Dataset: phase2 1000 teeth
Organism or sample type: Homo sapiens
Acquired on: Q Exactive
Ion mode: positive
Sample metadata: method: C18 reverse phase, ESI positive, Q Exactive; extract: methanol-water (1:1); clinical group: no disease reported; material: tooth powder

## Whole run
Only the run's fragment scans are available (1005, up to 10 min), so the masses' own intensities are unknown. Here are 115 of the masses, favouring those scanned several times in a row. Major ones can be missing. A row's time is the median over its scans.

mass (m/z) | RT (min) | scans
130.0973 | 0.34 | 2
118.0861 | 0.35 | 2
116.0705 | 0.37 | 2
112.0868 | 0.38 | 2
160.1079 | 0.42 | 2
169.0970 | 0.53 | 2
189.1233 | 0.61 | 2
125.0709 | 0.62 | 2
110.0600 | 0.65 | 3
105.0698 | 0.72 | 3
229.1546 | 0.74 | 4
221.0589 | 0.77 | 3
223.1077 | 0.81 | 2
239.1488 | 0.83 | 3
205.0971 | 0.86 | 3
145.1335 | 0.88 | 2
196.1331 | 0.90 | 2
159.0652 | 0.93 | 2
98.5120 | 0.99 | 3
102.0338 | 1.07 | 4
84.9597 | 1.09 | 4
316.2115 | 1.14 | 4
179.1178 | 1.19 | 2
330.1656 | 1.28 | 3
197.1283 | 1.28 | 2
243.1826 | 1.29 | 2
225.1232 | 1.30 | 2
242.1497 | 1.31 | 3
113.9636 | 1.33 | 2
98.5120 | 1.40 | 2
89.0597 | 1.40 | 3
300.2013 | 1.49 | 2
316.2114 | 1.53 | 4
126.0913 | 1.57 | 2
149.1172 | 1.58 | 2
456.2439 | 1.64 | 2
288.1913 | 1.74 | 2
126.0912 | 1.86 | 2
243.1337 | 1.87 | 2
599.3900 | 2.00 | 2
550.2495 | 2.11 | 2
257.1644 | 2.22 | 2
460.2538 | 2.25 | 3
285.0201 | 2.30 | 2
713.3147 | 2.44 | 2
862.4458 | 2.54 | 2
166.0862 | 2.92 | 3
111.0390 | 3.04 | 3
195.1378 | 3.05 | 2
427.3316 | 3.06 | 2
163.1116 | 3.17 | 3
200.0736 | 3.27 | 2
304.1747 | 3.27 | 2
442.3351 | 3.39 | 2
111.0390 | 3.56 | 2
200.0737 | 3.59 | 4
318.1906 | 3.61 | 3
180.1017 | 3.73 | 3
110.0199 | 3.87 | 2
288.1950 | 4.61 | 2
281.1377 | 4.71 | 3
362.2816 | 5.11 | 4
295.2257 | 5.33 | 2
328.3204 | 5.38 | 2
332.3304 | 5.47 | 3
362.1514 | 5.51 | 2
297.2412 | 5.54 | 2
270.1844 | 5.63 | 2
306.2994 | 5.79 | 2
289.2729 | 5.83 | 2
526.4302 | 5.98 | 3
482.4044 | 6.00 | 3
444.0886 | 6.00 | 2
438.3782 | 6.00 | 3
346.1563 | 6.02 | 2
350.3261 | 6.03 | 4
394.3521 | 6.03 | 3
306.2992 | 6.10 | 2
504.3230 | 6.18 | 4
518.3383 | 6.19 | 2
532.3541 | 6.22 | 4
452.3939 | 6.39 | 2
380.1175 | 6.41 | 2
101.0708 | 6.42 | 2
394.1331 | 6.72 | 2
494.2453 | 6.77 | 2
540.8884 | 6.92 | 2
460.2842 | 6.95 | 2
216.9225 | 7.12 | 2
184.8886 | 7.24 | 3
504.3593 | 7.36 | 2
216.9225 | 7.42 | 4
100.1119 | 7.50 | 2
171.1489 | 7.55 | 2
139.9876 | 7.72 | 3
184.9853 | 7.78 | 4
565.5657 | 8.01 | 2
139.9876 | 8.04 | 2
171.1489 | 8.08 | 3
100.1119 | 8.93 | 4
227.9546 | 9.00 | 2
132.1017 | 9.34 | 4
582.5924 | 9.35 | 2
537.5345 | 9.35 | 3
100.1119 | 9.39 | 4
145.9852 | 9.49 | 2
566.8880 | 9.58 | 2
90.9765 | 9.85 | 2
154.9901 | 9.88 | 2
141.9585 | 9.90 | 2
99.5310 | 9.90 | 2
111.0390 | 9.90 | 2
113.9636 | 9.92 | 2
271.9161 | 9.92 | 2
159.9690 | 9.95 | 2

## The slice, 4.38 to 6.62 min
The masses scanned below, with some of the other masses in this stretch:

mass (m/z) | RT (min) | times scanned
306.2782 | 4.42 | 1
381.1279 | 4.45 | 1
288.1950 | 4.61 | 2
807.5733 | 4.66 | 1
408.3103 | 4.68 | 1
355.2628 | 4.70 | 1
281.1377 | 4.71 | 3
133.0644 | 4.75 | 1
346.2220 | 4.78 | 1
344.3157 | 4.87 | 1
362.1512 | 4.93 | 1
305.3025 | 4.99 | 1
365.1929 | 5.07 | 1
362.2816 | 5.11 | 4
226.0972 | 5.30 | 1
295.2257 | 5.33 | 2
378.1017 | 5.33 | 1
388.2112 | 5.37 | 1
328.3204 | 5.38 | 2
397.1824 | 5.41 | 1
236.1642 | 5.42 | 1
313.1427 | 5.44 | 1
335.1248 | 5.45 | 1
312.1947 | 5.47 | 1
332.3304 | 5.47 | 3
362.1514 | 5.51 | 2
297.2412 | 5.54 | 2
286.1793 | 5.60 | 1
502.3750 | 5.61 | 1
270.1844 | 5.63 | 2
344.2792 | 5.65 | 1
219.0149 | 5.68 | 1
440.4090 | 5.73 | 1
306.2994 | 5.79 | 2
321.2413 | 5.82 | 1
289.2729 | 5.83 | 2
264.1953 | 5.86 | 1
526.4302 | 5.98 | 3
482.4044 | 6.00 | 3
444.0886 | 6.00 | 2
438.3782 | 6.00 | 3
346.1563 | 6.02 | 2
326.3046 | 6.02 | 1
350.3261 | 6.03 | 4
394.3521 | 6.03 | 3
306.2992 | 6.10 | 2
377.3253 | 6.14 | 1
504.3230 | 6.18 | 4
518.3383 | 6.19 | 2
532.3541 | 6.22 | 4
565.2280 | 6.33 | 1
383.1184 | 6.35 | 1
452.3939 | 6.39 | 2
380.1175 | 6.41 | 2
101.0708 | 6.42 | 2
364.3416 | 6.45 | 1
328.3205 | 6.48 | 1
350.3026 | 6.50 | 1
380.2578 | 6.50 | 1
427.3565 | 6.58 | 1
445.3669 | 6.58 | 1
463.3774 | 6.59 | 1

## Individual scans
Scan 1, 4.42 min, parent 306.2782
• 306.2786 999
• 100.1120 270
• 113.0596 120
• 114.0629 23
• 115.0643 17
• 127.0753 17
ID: C20H36NO+; most likely C20H35NO as [M+H]+. No structure assigned.
Chance of each structure for C20H35NO [M+H]+:
  CCN(CC)CCOc1ccc(C(C)(C)CC(C)(C)C)cc1 (0.22)
  other (0.78)
Peak assignments:
  m/z 306.2786 C20H36NO+ precursor
  m/z 100.1120 C6H14N+

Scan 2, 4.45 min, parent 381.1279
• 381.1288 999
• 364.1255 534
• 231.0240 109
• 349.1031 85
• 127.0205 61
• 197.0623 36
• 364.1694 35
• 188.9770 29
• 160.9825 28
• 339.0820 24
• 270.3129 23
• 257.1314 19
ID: Precursor loses CH4O to 349.1031. Formula candidates: C19H26O4PS+, score 0.09. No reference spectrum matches.

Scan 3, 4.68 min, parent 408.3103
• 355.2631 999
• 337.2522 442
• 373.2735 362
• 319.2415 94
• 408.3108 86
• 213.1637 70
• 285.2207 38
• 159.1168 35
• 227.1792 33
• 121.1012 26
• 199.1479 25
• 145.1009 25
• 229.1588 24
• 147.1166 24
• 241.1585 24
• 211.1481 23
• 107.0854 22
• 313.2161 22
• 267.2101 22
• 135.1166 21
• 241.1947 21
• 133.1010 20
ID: C24H42NO4+; most likely C24H38O4 as [M+NH4]+. No structure assigned. Class: Steroids and steroid derivatives.
Chance of each structure for C24H38O4 [M+NH4]+:
  12alpha-hydroxy-3-oxo-5beta-cholan-24-oate, CC(CCC(=O)O)C1CCC2C3CCC4CC(=O)CCC4(C)C3CC(O)C12C (0.28)
  7alpha-hydroxy-3-oxo-5beta-cholan-24-oate, CC(CCC(=O)O)C1CCC2C3C(O)CC4CC(=O)CCC4(C)C3CCC12C (0.21)
  CC(CCC(=O)O)C1CCC2C3CC(=O)C4CC(O)CCC4(C)C3CCC12C (0.03)
  other (0.48)
Peak assignments:
  m/z 408.3108 C24H42NO4+ precursor
  m/z 373.2735 C24H37O3+
  m/z 355.2631 C24H35O2+
  m/z 337.2522 C24H33O+
  m/z 319.2415 C24H31+
  m/z 213.1637 C16H21+

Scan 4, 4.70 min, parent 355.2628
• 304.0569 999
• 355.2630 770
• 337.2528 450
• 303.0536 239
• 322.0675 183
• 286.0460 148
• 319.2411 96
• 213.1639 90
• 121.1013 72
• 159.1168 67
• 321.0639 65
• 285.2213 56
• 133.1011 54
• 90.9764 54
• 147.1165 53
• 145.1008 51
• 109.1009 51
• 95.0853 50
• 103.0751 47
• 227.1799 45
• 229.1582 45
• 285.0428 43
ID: Composition C24H35O2+; not identified further. Much of the strong signal is not assigned to this ion.

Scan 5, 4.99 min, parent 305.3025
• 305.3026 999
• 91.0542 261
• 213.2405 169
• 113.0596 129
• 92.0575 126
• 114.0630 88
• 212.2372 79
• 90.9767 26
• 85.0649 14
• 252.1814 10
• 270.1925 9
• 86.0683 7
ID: Composition C21H38N+; not identified further. What was isolated is the M+1 isotope of that ion.

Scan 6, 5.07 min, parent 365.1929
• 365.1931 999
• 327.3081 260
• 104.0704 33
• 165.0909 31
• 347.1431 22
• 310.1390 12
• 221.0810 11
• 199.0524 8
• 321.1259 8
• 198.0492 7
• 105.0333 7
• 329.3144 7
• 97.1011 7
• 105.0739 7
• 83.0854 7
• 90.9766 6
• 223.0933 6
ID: Tentative composition C18H30NaO6+. This ion alone may not settle the call.

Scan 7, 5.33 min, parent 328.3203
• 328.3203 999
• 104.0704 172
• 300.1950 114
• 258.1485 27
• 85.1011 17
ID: C20H42NO2+; most likely C20H41NO2 as [M+H]+. No structure assigned.
Peak assignments:
  m/z 328.3203 C20H42NO2+ precursor
  m/z 104.0704 C4H10NO2+
  m/z 85.1011 C6H13+

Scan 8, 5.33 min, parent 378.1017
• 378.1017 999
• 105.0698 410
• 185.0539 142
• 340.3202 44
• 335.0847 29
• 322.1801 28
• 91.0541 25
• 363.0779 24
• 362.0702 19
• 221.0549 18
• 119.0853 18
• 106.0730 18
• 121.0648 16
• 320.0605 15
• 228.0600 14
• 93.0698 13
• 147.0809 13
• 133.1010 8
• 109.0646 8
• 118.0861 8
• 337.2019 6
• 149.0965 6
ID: Formula candidates: C14H20NO11+, score 0.58. Under C14H20NO11+: fragments: 362.0702 C13H16NO11+, 119.0853 C9H11+, 105.0698 C8H9+, 91.0541 C7H7+. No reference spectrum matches.

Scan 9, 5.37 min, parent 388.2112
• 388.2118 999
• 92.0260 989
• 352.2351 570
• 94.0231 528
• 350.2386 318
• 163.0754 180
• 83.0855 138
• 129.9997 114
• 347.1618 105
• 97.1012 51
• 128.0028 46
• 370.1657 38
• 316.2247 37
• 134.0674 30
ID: Tentative composition C22H30NO5+. This scan alone may not settle the call.

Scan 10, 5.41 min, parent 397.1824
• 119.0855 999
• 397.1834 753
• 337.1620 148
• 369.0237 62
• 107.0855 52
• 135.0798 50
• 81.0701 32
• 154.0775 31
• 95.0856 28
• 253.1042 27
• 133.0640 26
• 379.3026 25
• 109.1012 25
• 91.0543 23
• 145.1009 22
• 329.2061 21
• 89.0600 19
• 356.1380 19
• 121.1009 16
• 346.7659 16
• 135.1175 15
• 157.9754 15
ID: Tentative composition C18H30NaO8+.
Peak assignments:
  m/z 397.1834 C18H30NaO8+ precursor
  m/z 337.1620 C16H26NaO6+
  m/z 135.0798 C9H11O+
  m/z 119.0855 C9H11+
  m/z 107.0855 C8H11+

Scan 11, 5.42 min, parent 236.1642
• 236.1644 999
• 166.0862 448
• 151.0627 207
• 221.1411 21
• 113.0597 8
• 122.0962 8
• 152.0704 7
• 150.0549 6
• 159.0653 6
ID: [M+H]+ of C14H21NO2; best candidate, uncertain: Padimate A, CCCCCOC(=O)c1ccc(N(C)C)cc1.
Chance of each structure for C14H21NO2 [M+H]+:
  Padimate A, CCCCCOC(=O)c1ccc(N(C)C)cc1 (0.78)
  3-methylbutyl 3-(dimethylamino)benzoate, CC(C)CCOC(=O)c1cccc(N(C)C)c1 (0.04)
  other (0.18)
Peak assignments:
  m/z 236.1644 C14H22NO2+ precursor
  m/z 166.0862 C9H12NO2+
  m/z 151.0627 C8H9NO2+•

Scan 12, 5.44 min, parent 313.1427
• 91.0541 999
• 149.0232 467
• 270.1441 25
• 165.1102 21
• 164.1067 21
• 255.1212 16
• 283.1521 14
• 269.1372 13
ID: Likely Benzyl butyl phthalate, CCCCOC(=O)c1ccccc1C(=O)OCc1ccccc1 or a close isomer (C19H20O4, [M+H]+). Class: Benzene and substituted derivatives.
Peak assignments:
  m/z 149.0232 C8H5O3+
  m/z 91.0541 C7H7+

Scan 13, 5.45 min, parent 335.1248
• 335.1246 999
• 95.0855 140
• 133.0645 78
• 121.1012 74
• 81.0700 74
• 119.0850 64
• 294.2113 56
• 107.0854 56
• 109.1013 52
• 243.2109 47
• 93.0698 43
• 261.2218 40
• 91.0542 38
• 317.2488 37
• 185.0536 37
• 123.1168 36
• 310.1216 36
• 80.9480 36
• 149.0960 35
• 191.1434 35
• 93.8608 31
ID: Elutes with scan 12, and together they fit one molecule, C19H20O4, as [M+H]+ there and [M+Na]+ here. Likely Benzyl butyl phthalate, CCCCOC(=O)c1ccccc1C(=O)OCc1ccccc1 or a close isomer (C19H20O4, [M+Na]+). Class: Benzene and substituted derivatives. This ion alone may not settle the call.
Peak assignments:
  m/z 335.1246 C19H20NaO4+ precursor
  m/z 149.0960 C10H13O+
  m/z 133.0645 C9H9O+
  m/z 123.1168 C9H15+
  m/z 121.1012 C9H13+
  m/z 119.0850 C9H11+
  m/z 109.1013 C8H13+
  m/z 107.0854 C8H11+
  m/z 95.0855 C7H11+
  m/z 93.0698 C7H9+
  m/z 91.0542 C7H7+
  m/z 81.0700 C6H9+

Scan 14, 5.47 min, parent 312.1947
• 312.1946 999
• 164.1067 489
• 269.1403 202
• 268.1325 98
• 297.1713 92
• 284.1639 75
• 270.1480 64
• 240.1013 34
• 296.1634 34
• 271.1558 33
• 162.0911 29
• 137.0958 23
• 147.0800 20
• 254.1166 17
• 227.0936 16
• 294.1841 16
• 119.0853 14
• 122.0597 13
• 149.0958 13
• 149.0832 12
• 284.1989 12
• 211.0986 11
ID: [M+H]+ of C20H25NO2; a weak lead is CC1=CC(=O)C(C(C)C)=CC1=Nc1cc(C(C)C)c(O)cc1C or something close to it.
Chance of each structure for C20H25NO2 [M+H]+:
  CC1=CC(=O)C(C(C)C)=CC1=Nc1cc(C(C)C)c(O)cc1C (0.41)
  other (0.59)
Peak assignments:
  m/z 312.1946 C20H26NO2+ precursor
  m/z 297.1713 C19H23NO2+•
  m/z 296.1634 C19H22NO2+
  m/z 284.1639 C18H22NO2+
  m/z 270.1480 C17H20NO2+
  m/z 269.1403 C17H19NO2+•
  m/z 268.1325 C17H18NO2+
  m/z 240.1013 C15H14NO2+
  m/z 164.1067 C10H14NO+
  m/z 162.0911 C10H12NO+
  m/z 147.0800 C10H11O+
  m/z 137.0958 C9H13O+

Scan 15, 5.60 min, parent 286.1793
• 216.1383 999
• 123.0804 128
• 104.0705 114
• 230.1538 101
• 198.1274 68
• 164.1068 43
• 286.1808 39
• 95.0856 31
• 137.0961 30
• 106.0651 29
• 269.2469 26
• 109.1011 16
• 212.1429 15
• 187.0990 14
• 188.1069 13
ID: Tentative composition C18H24NO2+.
Peak assignments:
  m/z 286.1808 C18H24NO2+ precursor
  m/z 230.1538 C15H20NO+
  m/z 216.1383 C14H18NO+
  m/z 198.1274 C14H16N+
  m/z 164.1068 C10H14NO+
  m/z 123.0804 C8H11O+
  m/z 104.0705 C4H10NO2+

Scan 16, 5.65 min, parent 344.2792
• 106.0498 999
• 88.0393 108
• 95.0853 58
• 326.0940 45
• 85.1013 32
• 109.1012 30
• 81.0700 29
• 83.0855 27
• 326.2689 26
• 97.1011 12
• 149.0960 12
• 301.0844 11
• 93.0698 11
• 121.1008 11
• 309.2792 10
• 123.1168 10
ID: Level 2: Ser-C16:0 | C19H37NO4 | [M+H]+ | CCCCCCCCCCCCCCCC(=O)NC(CO)C(=O)O Chain, branch and double-bond positions are not determined.
Peak assignments:
  m/z 326.2689 C19H36NO3+
  m/z 123.1168 C9H15+
  m/z 109.1012 C8H13+
  m/z 106.0498 C3H8NO3+
  m/z 97.1011 C7H13+
  m/z 95.0853 C7H11+
  m/z 88.0393 C3H6NO2+
  m/z 85.1013 C6H13+
  m/z 83.0855 C6H11+
  m/z 81.0700 C6H9+

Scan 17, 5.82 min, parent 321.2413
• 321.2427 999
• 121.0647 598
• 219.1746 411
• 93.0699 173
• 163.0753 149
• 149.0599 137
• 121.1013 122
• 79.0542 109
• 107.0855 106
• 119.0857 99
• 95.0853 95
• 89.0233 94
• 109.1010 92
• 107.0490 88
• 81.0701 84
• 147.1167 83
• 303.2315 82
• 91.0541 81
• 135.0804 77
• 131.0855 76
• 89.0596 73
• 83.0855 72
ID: Tentative composition C20H33O3+.
Peak assignments:
  m/z 321.2427 C20H33O3+ precursor
  m/z 303.2315 C20H31O2+
  m/z 219.1746 C15H23O+
  m/z 163.0753 C10H11O2+
  m/z 149.0599 C9H9O2+
  m/z 147.1167 C11H15+
  m/z 135.0804 C9H11O+
  m/z 131.0855 C10H11+
  m/z 121.1013 C9H13+
  m/z 121.0647 C8H9O+
  m/z 119.0857 C9H11+
  m/z 109.1010 C8H13+
  m/z 107.0855 C8H11+
  m/z 107.0490 C7H7O+
  m/z 95.0853 C7H11+
  m/z 93.0699 C7H9+
  m/z 91.0541 C7H7+
  m/z 89.0233 C3H5O3+
  m/z 83.0855 C6H11+
  m/z 81.0701 C6H9+
  m/z 79.0542 C6H7+

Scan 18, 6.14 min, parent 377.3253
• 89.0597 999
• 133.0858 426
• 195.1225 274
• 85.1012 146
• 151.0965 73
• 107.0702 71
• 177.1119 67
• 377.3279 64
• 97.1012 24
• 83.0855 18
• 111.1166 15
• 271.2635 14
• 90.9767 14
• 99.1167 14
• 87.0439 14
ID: Composition C21H45O5+; not identified further.
Peak assignments:
  m/z 377.3279 C21H45O5+ precursor
  m/z 195.1225 C8H19O5+
  m/z 151.0965 C6H15O4+
  m/z 107.0702 C4H11O3+
  m/z 85.1012 C6H13+

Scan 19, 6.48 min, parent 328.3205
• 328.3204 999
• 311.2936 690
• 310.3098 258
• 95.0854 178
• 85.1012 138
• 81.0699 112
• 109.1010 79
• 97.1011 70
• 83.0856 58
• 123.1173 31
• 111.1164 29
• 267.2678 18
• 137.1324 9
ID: Likely NAE 18:0, CCCCCCCCCCCCCCCCCC(=O)NCCO or a close isomer (C20H41NO2, [M+H]+). Class: Organonitrogen compounds.
Peak assignments:
  m/z 328.3204 C20H42NO2+ precursor
  m/z 311.2936 C20H39O2+
  m/z 310.3098 C20H40NO+
  m/z 123.1173 C9H15+
  m/z 111.1164 C8H15+
  m/z 109.1010 C8H13+
  m/z 97.1011 C7H13+
  m/z 95.0854 C7H11+
  m/z 85.1012 C6H13+
  m/z 83.0856 C6H11+
  m/z 81.0699 C6H9+

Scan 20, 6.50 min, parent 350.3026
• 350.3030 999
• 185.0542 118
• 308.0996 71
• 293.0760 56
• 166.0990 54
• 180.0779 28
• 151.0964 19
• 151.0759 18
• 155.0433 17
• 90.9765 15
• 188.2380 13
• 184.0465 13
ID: Appears at about the same time as scan 19, and together they fit one molecule, C20H41NO2, as [M+H]+ there and [M+Na]+ here. The ion is then C20H41NNaO2+.

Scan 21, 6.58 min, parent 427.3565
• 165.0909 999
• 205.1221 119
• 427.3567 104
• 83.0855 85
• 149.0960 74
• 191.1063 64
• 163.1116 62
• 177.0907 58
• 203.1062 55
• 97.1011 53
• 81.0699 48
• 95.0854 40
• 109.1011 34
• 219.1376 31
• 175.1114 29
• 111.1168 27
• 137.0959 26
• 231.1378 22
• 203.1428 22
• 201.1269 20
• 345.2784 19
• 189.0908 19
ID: Composition C29H47O2+; not identified further. Class: Prenol lipids.
Peak assignments:
  m/z 427.3567 C29H47O2+ precursor
  m/z 205.1221 C13H17O2+
  m/z 203.1062 C13H15O2+
  m/z 191.1063 C12H15O2+
  m/z 177.0907 C11H13O2+
  m/z 165.0909 C10H13O2+
  m/z 163.1116 C11H15O+
  m/z 149.0960 C10H13O+
  m/z 97.1011 C7H13+
  m/z 95.0854 C7H11+
  m/z 83.0855 C6H11+
  m/z 81.0699 C6H9+

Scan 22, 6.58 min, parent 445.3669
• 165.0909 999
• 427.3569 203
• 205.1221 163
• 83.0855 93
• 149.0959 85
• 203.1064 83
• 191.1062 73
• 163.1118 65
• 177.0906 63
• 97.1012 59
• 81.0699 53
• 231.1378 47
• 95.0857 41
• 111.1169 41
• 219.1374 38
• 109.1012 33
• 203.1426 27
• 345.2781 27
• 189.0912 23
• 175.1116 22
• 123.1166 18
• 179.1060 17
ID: Composition C29H49O3+; not identified further. Class: Prenol lipids.
Peak assignments:
  m/z 427.3569 C29H47O2+
  m/z 231.1378 C15H19O2+
  m/z 205.1221 C13H17O2+
  m/z 203.1064 C13H15O2+
  m/z 191.1062 C12H15O2+
  m/z 177.0906 C11H13O2+
  m/z 165.0909 C10H13O2+
  m/z 163.1118 C11H15O+
  m/z 149.0959 C10H13O+
  m/z 111.1169 C8H15+
  m/z 97.1012 C7H13+
  m/z 95.0857 C7H11+
  m/z 83.0855 C6H11+
  m/z 81.0699 C6H9+

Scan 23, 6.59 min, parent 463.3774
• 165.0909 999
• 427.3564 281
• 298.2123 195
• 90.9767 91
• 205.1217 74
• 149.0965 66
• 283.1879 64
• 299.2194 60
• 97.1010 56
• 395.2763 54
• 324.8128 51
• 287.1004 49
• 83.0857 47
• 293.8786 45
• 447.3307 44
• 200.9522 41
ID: C29H51O4+; most likely C29H50O4 as [M+H]+. No structure assigned. Class: Prenol lipids.
Chance of each structure for C29H50O4 [M+H]+:
  Cc1c(C)c2c(c(C)c1O)CCC(C)(CCCC(C)CCCC(C)(O)CCCC(C)(C)O)O2 (0.45)
  Cc1c(C)c2c(c(C)c1O)CCC(C)(CCCC(C)CC(O)CC(C)CCCC(C)(C)O)O2 (0.07)
  CC1=C(C)C(=O)C(CCC(C)(O)CCCC(C)CCCC(C)CCCC(C)CO)=C(C)C1=O (0.04)
  other (0.44)
Peak assignments:
  m/z 427.3564 C29H47O2+
  m/z 205.1217 C13H17O2+
  m/z 165.0909 C10H13O2+
  m/z 149.0965 C10H13O+
  m/z 97.1010 C7H13+
  m/z 83.0857 C6H11+

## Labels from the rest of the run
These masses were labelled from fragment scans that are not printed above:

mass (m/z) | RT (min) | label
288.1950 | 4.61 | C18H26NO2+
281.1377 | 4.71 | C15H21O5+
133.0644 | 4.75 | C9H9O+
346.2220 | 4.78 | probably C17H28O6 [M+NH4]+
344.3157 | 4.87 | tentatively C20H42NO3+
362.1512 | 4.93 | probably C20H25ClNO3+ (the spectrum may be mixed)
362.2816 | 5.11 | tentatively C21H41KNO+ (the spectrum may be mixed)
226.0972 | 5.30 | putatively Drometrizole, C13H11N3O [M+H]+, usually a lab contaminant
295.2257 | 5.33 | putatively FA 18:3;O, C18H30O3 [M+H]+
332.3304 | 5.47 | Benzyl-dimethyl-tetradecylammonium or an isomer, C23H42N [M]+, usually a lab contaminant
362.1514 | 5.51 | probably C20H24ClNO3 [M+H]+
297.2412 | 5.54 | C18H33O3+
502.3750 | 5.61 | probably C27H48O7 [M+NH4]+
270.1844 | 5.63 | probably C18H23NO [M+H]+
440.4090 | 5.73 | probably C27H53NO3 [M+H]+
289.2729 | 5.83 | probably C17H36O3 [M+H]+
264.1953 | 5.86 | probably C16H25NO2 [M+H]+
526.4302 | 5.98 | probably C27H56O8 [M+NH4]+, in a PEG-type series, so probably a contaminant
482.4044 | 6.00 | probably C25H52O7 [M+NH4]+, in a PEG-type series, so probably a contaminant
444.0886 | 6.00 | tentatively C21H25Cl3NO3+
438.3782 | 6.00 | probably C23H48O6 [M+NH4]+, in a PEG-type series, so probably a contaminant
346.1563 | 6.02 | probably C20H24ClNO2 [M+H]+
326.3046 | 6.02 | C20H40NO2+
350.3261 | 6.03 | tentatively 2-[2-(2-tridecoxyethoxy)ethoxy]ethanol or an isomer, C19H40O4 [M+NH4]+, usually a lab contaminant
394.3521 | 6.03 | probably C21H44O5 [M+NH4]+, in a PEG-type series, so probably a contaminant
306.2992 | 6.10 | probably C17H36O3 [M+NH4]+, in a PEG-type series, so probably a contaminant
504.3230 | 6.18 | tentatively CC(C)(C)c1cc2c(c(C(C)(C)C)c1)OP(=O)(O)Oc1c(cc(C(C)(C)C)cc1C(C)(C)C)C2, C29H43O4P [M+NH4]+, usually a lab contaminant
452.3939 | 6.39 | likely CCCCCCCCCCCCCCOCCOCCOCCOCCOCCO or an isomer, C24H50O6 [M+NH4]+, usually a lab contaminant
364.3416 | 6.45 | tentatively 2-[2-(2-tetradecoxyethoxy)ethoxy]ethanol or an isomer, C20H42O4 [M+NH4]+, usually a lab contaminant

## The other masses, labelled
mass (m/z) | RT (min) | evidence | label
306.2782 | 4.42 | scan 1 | probably C20H35NO [M+H]+
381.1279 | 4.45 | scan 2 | unassigned
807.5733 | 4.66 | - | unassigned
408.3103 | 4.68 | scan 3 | probably C24H38O4 [M+NH4]+
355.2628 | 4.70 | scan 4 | probably C24H35O2+ (the spectrum may be mixed)
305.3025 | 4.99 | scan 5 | perhaps an isotope peak of C21H38N+
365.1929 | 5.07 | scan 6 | tentatively C18H30NaO6+
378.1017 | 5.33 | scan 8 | unassigned
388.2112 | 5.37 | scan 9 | tentatively C22H30NO5+
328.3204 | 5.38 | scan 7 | probably C20H41NO2 [M+H]+
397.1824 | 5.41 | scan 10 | tentatively C18H30NaO8+
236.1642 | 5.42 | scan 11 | tentatively Padimate A, C14H21NO2 [M+H]+
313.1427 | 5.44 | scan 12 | likely Benzyl butyl phthalate or an isomer, C19H20O4 [M+H]+, usually a lab contaminant
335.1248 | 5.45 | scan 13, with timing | probably [M+Na]+ of the molecule that gives 313.1427 (likely Benzyl butyl phthalate or an isomer), usually a lab contaminant
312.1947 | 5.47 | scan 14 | tentatively CC1=CC(=O)C(C(C)C)=CC1=Nc1cc(C(C)C)c(O)cc1C or an isomer, C20H25NO2 [M+H]+
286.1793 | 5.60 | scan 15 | tentatively C18H24NO2+
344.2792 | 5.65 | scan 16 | putatively Ser-C16:0 or an isomer, C19H37NO4 [M+H]+
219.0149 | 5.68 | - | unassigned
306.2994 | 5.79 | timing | probably [M+NH4]+ of the molecule that gives 289.2729 (C17H36O3)
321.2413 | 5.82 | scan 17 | tentatively C20H33O3+
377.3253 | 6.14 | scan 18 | C21H45O5+
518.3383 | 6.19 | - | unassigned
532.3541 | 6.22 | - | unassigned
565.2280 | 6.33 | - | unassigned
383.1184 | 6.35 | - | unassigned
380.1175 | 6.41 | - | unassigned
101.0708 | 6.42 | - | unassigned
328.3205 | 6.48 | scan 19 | likely NAE 18:0 or an isomer, C20H41NO2 [M+H]+
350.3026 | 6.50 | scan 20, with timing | probably [M+Na]+ of the molecule that gives 328.3205 (likely NAE 18:0 or an isomer)
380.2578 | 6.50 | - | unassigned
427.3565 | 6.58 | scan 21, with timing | probably [M+H-2H2O]+ of the molecule that gives 463.3774 (C29H50O4)
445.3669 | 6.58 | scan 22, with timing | probably [M+H-H2O]+ of the molecule that gives 463.3774 (C29H50O4)
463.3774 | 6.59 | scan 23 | probably C29H50O4 [M+H]+

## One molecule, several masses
- At 5.44 min, 2 masses probably come from one molecule, likely Benzyl butyl phthalate or an isomer (C19H20O4), usually a lab contaminant: 313.1427 [M+H]+ and 335.1248 [M+Na]+.
- At 5.83 min, 2 masses probably come from one molecule, C17H36O3: 289.2729 [M+H]+ and 306.2994 [M+NH4]+.
- At 6.48 min, 2 masses probably come from one molecule, likely NAE 18:0 or an isomer (C20H41NO2): 328.3205 [M+H]+ and 350.3026 [M+Na]+.
- At 6.59 min, 3 masses probably come from one molecule, C29H50O4: 463.3774 [M+H]+, 445.3669 [M+H-H2O]+ and 427.3565 [M+H-2H2O]+.